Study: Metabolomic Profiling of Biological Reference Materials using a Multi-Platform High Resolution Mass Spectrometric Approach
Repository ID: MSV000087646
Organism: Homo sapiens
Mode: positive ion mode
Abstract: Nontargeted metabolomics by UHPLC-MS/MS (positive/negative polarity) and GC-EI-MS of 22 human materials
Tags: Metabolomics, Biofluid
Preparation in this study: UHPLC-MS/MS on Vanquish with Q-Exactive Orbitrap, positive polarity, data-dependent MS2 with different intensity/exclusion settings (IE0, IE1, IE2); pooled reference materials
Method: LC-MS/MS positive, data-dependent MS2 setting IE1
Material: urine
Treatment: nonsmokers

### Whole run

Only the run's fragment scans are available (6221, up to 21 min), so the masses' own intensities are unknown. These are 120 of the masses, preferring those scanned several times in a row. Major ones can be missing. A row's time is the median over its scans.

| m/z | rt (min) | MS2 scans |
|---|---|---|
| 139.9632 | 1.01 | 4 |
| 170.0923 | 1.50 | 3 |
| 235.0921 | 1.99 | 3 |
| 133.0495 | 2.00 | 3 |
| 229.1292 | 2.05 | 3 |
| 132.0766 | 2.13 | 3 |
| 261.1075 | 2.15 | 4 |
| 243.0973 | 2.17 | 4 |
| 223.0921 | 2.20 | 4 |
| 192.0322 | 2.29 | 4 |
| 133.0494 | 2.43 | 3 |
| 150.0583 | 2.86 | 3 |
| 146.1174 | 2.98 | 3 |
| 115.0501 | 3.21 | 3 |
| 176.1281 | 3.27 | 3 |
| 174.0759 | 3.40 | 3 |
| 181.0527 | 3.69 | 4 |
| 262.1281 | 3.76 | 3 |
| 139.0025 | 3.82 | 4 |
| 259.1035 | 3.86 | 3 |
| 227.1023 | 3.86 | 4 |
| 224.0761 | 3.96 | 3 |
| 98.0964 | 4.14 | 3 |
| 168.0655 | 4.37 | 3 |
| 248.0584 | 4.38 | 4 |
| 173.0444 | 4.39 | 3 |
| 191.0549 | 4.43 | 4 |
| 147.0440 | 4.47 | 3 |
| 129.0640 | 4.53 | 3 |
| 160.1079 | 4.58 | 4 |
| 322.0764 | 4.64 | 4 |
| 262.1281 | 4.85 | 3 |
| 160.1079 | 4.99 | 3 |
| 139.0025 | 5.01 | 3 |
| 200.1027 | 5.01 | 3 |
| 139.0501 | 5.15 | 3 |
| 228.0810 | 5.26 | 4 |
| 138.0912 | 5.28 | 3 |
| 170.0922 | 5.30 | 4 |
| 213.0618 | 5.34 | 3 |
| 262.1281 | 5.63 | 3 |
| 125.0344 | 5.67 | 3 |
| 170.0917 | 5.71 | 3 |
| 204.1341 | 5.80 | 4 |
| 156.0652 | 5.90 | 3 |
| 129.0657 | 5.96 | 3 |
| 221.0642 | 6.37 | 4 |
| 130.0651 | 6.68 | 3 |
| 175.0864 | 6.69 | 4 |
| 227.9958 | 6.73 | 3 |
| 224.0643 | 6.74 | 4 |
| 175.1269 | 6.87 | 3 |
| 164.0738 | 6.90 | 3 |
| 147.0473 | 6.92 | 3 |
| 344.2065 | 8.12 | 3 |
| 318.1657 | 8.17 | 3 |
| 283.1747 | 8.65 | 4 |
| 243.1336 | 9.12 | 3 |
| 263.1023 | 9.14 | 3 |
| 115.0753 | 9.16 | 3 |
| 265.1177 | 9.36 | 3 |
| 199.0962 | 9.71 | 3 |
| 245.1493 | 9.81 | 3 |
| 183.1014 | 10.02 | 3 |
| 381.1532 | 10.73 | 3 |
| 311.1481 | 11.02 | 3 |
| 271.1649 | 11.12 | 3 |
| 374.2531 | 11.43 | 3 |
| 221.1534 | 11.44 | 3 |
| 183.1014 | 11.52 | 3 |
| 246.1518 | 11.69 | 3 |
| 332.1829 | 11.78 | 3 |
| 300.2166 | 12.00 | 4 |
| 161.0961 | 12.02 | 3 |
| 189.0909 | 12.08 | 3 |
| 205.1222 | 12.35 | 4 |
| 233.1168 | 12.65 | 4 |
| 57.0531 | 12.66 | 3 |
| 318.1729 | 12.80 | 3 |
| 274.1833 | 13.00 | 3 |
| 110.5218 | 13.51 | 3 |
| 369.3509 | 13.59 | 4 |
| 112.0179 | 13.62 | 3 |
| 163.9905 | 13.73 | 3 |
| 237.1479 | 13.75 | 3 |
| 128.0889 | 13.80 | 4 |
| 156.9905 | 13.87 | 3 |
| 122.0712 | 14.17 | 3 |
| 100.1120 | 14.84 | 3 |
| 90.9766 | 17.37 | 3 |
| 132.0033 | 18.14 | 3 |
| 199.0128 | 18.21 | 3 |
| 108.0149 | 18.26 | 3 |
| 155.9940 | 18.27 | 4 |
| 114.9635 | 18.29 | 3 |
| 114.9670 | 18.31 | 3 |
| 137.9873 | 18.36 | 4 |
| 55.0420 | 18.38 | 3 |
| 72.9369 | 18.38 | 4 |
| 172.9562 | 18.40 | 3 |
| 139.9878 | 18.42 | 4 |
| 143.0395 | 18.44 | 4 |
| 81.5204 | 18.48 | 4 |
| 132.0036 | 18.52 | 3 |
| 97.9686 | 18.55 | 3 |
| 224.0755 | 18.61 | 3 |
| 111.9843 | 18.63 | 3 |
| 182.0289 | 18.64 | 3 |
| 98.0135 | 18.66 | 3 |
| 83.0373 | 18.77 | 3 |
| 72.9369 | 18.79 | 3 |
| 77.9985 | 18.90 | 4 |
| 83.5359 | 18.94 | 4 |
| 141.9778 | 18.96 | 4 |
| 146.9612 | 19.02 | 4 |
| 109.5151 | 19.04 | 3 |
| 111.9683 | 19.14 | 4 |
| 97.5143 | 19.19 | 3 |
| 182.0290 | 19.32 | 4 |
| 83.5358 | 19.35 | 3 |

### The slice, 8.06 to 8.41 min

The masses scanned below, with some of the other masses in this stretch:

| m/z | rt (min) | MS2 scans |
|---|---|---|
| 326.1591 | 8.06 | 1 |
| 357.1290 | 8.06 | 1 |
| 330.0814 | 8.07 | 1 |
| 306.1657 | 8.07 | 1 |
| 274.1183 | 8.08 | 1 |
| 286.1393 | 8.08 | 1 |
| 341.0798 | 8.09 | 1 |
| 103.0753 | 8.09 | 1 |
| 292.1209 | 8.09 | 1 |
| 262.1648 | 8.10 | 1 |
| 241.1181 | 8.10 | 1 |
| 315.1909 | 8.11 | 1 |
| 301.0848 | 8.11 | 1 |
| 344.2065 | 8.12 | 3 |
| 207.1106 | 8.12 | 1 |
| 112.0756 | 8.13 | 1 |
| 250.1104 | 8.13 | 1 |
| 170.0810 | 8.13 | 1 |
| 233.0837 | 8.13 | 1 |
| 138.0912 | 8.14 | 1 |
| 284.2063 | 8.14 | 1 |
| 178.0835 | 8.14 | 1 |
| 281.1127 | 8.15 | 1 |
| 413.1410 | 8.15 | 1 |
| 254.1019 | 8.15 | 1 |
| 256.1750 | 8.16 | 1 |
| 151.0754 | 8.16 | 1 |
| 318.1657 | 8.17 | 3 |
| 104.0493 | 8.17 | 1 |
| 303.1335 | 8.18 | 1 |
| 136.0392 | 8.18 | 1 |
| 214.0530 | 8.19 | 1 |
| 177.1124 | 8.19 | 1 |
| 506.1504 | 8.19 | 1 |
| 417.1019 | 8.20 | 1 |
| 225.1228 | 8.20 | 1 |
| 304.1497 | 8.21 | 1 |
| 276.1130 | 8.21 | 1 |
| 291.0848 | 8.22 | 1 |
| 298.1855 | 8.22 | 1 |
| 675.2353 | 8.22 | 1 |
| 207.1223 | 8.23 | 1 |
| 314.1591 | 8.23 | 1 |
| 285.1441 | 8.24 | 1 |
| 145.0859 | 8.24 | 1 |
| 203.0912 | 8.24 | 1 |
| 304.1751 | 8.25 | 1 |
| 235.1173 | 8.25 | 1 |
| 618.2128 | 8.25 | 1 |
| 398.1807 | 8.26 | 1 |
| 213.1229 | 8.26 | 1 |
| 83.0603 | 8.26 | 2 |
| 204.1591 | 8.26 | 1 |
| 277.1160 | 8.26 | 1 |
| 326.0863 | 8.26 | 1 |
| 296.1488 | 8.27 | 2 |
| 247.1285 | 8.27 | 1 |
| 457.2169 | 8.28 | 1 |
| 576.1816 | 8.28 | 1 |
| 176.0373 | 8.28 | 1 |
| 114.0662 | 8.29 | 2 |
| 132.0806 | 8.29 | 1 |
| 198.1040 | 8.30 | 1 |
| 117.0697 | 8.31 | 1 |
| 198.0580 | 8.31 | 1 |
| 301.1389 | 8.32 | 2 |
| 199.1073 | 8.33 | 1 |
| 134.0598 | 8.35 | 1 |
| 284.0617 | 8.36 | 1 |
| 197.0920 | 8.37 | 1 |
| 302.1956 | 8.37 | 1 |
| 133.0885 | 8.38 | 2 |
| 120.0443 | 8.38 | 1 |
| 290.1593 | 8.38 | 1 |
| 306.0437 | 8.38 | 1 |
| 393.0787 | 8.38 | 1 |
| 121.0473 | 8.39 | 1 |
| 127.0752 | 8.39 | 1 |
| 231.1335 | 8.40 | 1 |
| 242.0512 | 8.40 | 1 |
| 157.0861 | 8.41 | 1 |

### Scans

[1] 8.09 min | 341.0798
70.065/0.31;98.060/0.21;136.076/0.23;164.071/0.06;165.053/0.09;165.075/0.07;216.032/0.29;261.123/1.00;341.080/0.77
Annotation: Mass differences fit SO3 to 261.123. Assigned ions: 261.123 C14H17N2O3+, 216.032 C8H10NO4S+, 165.075 C6H13O5+, 136.076 C8H10NO+, 98.060 C5H8NO+, 70.065 C4H8N+. Likely cyclo(Pro-sTyr), O=C1NC(Cc2ccc(OS(=O)(=O)O)cc2)C(=O)N2CCCC12 or a close isomer (C14H16N2O6S, [M+H]+).

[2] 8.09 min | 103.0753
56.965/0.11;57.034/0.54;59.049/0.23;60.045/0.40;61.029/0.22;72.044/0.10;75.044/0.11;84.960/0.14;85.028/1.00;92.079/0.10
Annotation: Mass differences fit C2H4 to 75.044, C3H6 to 61.029, C2H6O to 57.034. Assigned ions: 75.044 C3H7O2+, 61.029 C2H5O2+, 59.049 C3H7O+, 57.034 C3H5O+. Likely formula C5H10O2 ([M+H]+, ion C5H11O2+).

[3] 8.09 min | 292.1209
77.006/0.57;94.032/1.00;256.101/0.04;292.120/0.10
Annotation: Ion formula probably C12H22NO5S+. A better scan would help confirm this.

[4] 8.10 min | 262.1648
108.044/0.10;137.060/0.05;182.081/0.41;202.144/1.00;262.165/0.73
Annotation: Likely formula C12H23NO5 ([M+H]+, ion C12H24NO5+).

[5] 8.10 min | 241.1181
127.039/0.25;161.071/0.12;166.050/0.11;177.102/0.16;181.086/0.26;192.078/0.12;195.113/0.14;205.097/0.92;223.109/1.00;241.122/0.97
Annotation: Mass differences fit H2O to 223.109, 2 H2O to 205.097, CH2O2 to 195.113, CH2O2 + H2O to 177.102. By mass alone: 127.039 C6H7O3+. No formula scored well. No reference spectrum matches.

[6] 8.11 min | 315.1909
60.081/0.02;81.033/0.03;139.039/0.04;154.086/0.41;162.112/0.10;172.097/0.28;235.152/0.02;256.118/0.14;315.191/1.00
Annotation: Fragments: 256.118 C12H18NO5+, 172.097 C8H14NO3+, 162.112 C7H16NO3+, 154.086 C8H12NO2+. The ion is C15H27N2O5+.

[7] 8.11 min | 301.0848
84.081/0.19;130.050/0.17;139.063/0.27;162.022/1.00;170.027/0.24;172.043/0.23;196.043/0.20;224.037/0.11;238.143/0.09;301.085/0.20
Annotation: Mass differences fit C5H7NO3 to 172.043. Fragment formulas: 172.043 C7H10NO2S+, 170.027 C7H8NO2S+, 162.022 C5H8NO3S+. Ion formula probably C12H17N2O5S+.

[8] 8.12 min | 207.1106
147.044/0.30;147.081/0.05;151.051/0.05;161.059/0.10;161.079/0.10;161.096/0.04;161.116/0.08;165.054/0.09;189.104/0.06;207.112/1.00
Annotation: No formula scored well. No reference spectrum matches.

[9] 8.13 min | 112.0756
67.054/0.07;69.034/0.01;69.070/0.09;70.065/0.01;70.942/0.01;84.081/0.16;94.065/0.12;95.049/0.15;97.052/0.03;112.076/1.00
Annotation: Peaks explained: 95.049 C6H7O+, 94.065 C6H8N+, 84.081 C5H10N+. The ion is C6H10NO+.

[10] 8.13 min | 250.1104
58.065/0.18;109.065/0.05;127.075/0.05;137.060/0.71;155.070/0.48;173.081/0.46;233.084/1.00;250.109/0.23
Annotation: Likely formula C10H16O4S ([M+NH4]+, ion C10H20NO4S+).

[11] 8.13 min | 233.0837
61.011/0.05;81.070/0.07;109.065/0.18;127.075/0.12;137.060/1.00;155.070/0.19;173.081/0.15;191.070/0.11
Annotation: Comes out with scan 10, and together they fit one molecule, C10H16O4S, as [M+NH4]+ there and [M+H]+ here. The ion is then C10H17O4S+.

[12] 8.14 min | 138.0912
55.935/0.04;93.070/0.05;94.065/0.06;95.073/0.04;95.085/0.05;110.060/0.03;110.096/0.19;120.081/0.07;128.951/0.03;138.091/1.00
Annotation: Fragment formulas: 120.081 C8H10N+, 110.096 C7H12N+. The ion is C8H12NO+.

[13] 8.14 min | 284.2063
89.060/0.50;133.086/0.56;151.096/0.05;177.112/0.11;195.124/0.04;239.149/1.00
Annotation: Mass differences fit C2H7N to 239.149. Tentatively 3,6,9,12,15-Pentaoxaheptadecan-1-ol, CCOCCOCCOCCOCCOCCO (C12H26O6, [M+NH4]+).
Chance of each structure for C12H26O6 [M+NH4]+:
- 3,6,9,12,15-Pentaoxaheptadecan-1-ol, CCOCCOCCOCCOCCOCCO 55%
- none of these 45%

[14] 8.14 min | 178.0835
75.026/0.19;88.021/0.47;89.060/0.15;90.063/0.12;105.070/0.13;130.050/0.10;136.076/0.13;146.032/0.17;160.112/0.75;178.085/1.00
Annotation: By mass alone: 136.076 C8H10NO+, 130.050 C5H8NO3+, 89.060 C4H9O2+. Commonly read as 136.076 (tyrosine immonium), 89.060 (polyethylene glycol unit), though other structures fit. No formula scored well. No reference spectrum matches.

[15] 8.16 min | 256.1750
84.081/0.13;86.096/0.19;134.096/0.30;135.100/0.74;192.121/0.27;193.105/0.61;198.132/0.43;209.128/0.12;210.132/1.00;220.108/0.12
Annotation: By mass alone: 84.081 C5H10N+. No formula scored well. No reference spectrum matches.

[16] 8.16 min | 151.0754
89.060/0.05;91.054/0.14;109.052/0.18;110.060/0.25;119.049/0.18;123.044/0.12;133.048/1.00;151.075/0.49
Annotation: Mass differences fit C2H4 to 123.044, CH4O to 119.049, C2H4O2 to 91.054. Assigned ions: 123.044 C7H7O2+, 119.049 C8H7O+, 91.054 C7H7+. Likely formula C9H10O2 ([M+H]+, ion C9H11O2+). Some main peaks are unassigned, so the spectrum may be mixed.

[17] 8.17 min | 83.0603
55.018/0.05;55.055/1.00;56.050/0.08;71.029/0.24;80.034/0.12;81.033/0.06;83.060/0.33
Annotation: Likely formula C4H6N2 ([M+H]+, ion C4H7N2+).

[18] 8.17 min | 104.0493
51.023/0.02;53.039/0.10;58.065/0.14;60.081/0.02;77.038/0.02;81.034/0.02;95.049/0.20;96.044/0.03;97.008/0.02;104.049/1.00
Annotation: Mass differences fit HCN to 77.038. Fragments: 77.038 C6H5+, 51.023 C4H3+. The ion is C7H6N+.

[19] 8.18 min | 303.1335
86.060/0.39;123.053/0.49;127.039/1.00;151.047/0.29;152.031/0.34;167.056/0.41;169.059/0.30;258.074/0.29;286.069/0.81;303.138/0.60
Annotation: Fragment formulas: 127.039 C6H7O3+, 86.060 C4H8NO+. Ion formula probably C16H19N2O4+.

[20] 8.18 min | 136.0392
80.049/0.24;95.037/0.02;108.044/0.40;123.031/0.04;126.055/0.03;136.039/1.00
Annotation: Mass differences fit CO to 108.044. Fragments: 108.044 C6H6NO+, 80.049 C5H6N+. Likely 5-Aminosalicylic acid, Nc1ccc(O)c(C(=O)O)c1 (C7H7NO3, [M+H-H2O]+).
Chance of each structure for C7H7NO3 [M+H-H2O]+:
- 5-Aminosalicylic acid, Nc1ccc(O)c(C(=O)O)c1 75%
- none of these 25%

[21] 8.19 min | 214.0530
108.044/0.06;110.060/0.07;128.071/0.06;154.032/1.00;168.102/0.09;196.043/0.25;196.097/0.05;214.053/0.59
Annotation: Mass differences fit H2O to 196.043, C2H4O2 to 154.032. Assigned ions: 196.043 C9H10NO2S+, 154.032 C7H8NOS+, 128.071 C6H10NO2+, 110.060 C6H8NO+, 108.044 C6H6NO+. Tentatively N-(4-hydroxy-3-methylsulfinylphenyl)acetamide, CC(=O)Nc1ccc(O)c(S(C)=O)c1 (C9H11NO3S, [M+H]+).
Chance of each structure for C9H11NO3S [M+H]+:
- N-(4-hydroxy-3-methylsulfinylphenyl)acetamide, CC(=O)Nc1ccc(O)c(S(C)=O)c1 64%
- none of these 36%

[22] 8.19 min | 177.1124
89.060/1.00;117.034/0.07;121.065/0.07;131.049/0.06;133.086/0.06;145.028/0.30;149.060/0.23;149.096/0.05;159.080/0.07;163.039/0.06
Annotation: Assigned product ions: 133.086 C6H13O3+, 89.060 C4H9O2+. The ion is C8H17O4+.

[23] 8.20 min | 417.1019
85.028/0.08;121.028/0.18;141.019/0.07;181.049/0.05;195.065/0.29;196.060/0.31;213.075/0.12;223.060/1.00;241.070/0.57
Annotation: Mass differences fit C6H8O6 to 241.070. Peaks explained: 241.070 C11H13O6+, 223.060 C11H11O5+. Likely formula C17H20O12 ([M+H]+, ion C17H21O12+).
Chance of each structure for C17H20O12 [M+H]+:
- COc1c(O)c(CCC(=O)OC2OC(C(=O)O)C(O)C(O)C2O)cc2c1OCO2 10%
- none of these 90%

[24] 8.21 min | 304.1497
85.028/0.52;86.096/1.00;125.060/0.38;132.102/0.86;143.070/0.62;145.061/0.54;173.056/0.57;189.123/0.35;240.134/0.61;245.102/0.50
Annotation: The ion is C12H22N3O6+.

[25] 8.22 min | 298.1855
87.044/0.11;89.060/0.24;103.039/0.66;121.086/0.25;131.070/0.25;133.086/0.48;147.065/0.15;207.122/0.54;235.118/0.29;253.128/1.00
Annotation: Fragments: 253.128 C10H21O7+, 235.118 C10H19O6+, 207.122 C9H19O5+, 133.086 C6H13O3+, 131.070 C6H11O3+, 103.039 C4H7O3+. Likely formula C12H24O7 ([M+NH4]+, ion C12H28NO7+).
Chance of each structure for C12H24O7 [M+NH4]+:
- CCOC(=O)COCCOCCOCCOCCO 48%
- none of these 52%

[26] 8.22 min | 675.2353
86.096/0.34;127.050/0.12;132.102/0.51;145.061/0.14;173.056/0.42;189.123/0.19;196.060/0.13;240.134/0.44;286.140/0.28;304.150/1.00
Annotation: By mass alone: 173.056 C6H9N2O4+, 145.061 C5H9N2O3+, 132.102 C6H14NO2+, 127.050 C5H7N2O2+, 86.096 C5H12N+. Commonly read as 86.096 (leucine or isoleucine immonium), though other structures fit. Candidate ion formulas, none certain: C27H39N4O16+ 0.44. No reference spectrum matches.

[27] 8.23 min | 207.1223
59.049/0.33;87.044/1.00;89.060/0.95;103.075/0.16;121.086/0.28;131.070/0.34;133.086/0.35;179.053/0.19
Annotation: Assigned ions: 133.086 C6H13O3+, 131.070 C6H11O3+, 89.060 C4H9O2+, 87.044 C4H7O2+. The ion is C9H19O5+.

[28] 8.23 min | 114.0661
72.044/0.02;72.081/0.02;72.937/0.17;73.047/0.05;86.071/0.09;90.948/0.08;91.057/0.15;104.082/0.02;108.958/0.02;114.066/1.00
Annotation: Mass differences fit CO to 86.071. Ion formula probably C4H8N3O+. The call may need more than this one scan.

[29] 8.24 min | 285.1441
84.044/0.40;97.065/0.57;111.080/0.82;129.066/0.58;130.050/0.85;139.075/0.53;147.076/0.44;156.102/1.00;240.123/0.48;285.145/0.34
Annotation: Fragments: 156.102 C8H14NO2+, 130.050 C5H8NO3+. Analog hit: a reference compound | CCCC=CC(=O)NC(CCC(N)=O)C(=O)O | [M+H]+ | delta +42.0106 | +C2H2O. (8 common, 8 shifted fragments) So [M+H]+ of C13H20N2O5. Treat the relationship as a lead only.

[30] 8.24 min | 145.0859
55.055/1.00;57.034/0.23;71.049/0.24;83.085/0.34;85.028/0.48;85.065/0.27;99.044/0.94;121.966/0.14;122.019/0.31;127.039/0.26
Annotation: The ion is C7H13O3+.

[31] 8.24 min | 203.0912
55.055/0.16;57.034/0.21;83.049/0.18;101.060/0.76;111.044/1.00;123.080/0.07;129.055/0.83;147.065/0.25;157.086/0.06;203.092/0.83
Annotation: Assigned product ions: 129.055 C6H9O3+, 111.044 C6H7O2+, 101.060 C5H9O2+. Likely formula C9H14O5 ([M+H]+, ion C9H15O5+).
Chance of each structure:
- 6-(2,3-dihydroxypropoxy)-6-oxohexanoic acid, O=C(O)CCCCC(=O)OCC(O)CO as [M+H-H2O]+ 9%
- 6-(oxiran-2-ylmethoxy)-6-oxohexanoic acid, O=C(O)CCCCC(=O)OCC1CO1 as [M+H]+ 3%
- O=C1CCCCC(=O)OCC(O)CO1 as [M+H]+ (in silico) 3%
- none of these 85%

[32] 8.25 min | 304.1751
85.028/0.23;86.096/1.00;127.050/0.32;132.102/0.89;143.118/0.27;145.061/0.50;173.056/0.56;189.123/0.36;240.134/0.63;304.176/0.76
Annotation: Likely the lipid CAR 7:1;O2 (C14H25NO6, [M+H]+). A better scan would help confirm this.

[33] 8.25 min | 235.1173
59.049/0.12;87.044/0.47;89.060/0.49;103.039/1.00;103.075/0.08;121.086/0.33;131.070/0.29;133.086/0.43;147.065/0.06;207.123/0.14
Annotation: Fragment formulas: 103.039 C4H7O3+, 89.060 C4H9O2+. The ion is C10H19O6+.

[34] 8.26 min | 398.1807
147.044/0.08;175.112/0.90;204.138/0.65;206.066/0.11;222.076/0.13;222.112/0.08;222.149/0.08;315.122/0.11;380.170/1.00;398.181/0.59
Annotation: Fragments: 380.170 C19H26NO7+, 175.112 C12H15O+. Likely formula C19H27NO8 ([M+H]+, ion C19H28NO8+).
Chance of each structure for C19H27NO8 [M+H]+:
- NCC1CCCCC1(O)c1cccc(OC2OC(C(=O)O)C(O)C(O)C2O)c1 (in silico) 20%
- NCC1CCCCC1(OC1OC(C(=O)O)C(O)C(O)C1O)c1cccc(O)c1 (in silico) 3%
- none of these 77%

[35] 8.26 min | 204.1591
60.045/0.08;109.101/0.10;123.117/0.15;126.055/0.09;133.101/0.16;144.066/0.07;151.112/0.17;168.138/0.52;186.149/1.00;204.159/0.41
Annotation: Likely formula C10H21NO3 ([M+H]+, ion C10H22NO3+).
Chance of each structure for C10H21NO3 [M+H]+:
- NCC(O)CCCCCCCC(=O)O (in silico) 7%
- none of these 93%

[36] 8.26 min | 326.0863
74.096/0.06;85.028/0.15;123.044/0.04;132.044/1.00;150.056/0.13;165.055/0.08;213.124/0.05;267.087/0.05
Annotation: Mass differences fit C6H8O6 to 150.056. Fragments: 150.056 C8H8NO2+, 132.044 C8H6NO+, 85.028 C4H5O2+. Ion formula probably C14H16NO8+.

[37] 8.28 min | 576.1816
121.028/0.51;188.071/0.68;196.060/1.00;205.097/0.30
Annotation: Candidate ion formulas, none certain: C26H30N3O12+ 0.44. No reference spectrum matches.

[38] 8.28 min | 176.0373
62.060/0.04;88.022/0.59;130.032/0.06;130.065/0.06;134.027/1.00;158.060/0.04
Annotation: Mass differences fit C2H2O to 134.027. Fragment formulas: 134.027 C4H8NO2S+, 130.032 C5H8NOS+, 88.022 C3H6NS+. Likely CC(=O)N1CSCC1C(=O)O (C6H9NO3S, [M+H]+).
Chance of each structure for C6H9NO3S [M+H]+:
- CC(=O)N1CSCC1C(=O)O 78%
- none of these 22%

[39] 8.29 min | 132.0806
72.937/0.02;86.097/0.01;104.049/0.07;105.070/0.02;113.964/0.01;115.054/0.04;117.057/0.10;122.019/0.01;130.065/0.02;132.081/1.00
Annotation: Fragments: 115.054 C9H7+, 104.049 C7H6N+. The ion is C9H10N+.

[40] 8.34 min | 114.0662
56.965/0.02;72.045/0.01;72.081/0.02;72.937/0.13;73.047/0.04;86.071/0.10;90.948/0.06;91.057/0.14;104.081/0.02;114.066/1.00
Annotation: Mass differences fit CO to 86.071. Ion formula probably C4H8N3O+. The call may need more than this one scan.

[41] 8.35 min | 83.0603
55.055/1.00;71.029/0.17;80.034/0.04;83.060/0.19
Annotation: Likely formula C4H6N2 ([M+H]+, ion C4H7N2+).

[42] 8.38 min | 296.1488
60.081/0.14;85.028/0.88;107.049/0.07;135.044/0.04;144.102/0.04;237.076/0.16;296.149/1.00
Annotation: Assigned product ions: 237.076 C12H13O5+, 85.028 C4H5O2+, 60.081 C3H10N+. The ion is C15H22NO5+.

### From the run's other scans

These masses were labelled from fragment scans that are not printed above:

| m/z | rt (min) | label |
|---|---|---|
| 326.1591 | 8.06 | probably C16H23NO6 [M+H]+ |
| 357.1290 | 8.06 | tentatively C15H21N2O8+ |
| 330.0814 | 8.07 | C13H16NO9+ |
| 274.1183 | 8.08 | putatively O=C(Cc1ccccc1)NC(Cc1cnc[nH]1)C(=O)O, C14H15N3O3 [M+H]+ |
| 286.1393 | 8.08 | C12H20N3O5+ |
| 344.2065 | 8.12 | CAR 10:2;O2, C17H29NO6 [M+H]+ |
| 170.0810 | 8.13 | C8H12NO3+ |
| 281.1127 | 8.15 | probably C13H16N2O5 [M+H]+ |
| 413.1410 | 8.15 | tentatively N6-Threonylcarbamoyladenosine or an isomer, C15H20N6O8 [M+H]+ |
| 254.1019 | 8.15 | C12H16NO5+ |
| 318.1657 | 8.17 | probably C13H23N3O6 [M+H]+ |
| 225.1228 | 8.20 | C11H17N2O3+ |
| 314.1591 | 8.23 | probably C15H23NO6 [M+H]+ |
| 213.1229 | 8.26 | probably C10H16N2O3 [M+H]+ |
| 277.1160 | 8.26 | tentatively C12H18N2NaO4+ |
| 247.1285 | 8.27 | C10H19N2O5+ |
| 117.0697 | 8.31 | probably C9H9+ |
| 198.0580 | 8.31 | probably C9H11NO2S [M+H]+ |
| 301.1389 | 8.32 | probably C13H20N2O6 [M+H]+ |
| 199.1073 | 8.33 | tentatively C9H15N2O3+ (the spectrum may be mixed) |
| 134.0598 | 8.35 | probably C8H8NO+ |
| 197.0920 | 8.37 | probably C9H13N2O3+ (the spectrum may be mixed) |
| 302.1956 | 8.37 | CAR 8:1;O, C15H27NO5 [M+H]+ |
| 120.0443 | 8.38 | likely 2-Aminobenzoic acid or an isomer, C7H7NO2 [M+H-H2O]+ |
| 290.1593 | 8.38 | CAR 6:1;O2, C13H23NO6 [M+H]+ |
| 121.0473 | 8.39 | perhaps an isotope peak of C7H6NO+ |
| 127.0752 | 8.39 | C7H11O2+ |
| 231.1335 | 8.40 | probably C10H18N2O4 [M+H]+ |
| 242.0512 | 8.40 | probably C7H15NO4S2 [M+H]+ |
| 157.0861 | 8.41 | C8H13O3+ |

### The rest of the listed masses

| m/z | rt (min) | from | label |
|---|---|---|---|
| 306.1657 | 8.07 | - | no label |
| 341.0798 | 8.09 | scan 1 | likely cyclo(Pro-sTyr) or an isomer, C14H16N2O6S [M+H]+ |
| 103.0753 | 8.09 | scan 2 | probably C5H10O2 [M+H]+ |
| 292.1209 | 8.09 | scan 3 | tentatively C12H22NO5S+ |
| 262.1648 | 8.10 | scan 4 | probably C12H23NO5 [M+H]+ |
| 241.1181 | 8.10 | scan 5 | no label |
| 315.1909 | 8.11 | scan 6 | C15H27N2O5+ |
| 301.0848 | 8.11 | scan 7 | tentatively C12H17N2O5S+ |
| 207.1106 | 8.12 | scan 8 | no label |
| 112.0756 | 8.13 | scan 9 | C6H10NO+ |
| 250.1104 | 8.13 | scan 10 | probably C10H16O4S [M+NH4]+ |
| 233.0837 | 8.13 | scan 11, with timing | probably [M+H]+ of the molecule that gives 250.1104 (C10H16O4S) |
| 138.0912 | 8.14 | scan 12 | C8H12NO+ |
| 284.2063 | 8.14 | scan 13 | tentatively 3,6,9,12,15-Pentaoxaheptadecan-1-ol, C12H26O6 [M+NH4]+, usually a lab contaminant |
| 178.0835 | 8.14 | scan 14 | no label |
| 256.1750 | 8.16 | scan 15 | no label |
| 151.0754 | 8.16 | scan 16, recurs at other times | probably C9H10O2 [M+H]+ (the spectrum may be mixed) (perhaps background, or a peak's tail) |
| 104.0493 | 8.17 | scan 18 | probably C7H6N+ |
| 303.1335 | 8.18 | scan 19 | tentatively C16H19N2O4+ |
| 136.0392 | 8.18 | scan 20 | likely 5-Aminosalicylic acid, C7H7NO3 [M+H-H2O]+ |
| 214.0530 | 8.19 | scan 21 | tentatively N-(4-hydroxy-3-methylsulfinylphenyl)acetamide, C9H11NO3S [M+H]+ |
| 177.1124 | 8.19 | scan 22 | C8H17O4+ |
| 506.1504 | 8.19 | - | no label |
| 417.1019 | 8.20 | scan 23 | probably C17H20O12 [M+H]+ |
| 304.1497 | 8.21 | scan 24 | C12H22N3O6+ |
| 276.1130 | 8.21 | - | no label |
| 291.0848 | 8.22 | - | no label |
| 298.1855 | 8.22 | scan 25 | probably C12H24O7 [M+NH4]+ |
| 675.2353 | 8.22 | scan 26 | no label |
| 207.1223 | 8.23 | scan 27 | C9H19O5+ |
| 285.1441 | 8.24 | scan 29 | probably C13H20N2O5 [M+H]+ |
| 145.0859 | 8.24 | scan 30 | C7H13O3+ |
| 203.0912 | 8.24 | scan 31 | probably C9H14O5 [M+H]+ |
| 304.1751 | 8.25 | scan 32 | likely CAR 7:1;O2, C14H25NO6 [M+H]+ |
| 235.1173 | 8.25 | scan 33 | C10H19O6+ |
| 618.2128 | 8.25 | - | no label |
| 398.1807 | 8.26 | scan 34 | probably C19H27NO8 [M+H]+ |
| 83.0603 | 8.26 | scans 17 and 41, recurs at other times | probably C4H6N2 [M+H]+ (perhaps background, or a peak's tail) |
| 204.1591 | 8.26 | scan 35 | probably C10H21NO3 [M+H]+ |
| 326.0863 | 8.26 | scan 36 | tentatively C14H16NO8+ |
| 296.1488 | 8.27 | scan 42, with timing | probably [M+H-H2O]+ of the molecule that gives 314.1591 (C15H23NO6) |
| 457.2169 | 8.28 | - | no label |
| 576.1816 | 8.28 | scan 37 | no label |
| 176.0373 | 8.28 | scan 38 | likely CC(=O)N1CSCC1C(=O)O, C6H9NO3S [M+H]+ |
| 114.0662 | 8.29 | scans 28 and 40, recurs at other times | tentatively C4H8N3O+ (perhaps background, or a peak's tail) |
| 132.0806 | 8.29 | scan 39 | C9H10N+ |
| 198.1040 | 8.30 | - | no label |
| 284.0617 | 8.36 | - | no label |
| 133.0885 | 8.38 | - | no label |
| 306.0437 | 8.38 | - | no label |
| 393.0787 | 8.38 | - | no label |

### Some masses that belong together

- At 8.13 min, 2 masses probably come from one molecule, C10H16O4S: 250.1104 [M+NH4]+ and 233.0837 [M+H]+.
- At 8.23 min, 2 masses probably come from one molecule, C15H23NO6: 314.1591 [M+H]+ and 296.1488 [M+H-H2O]+.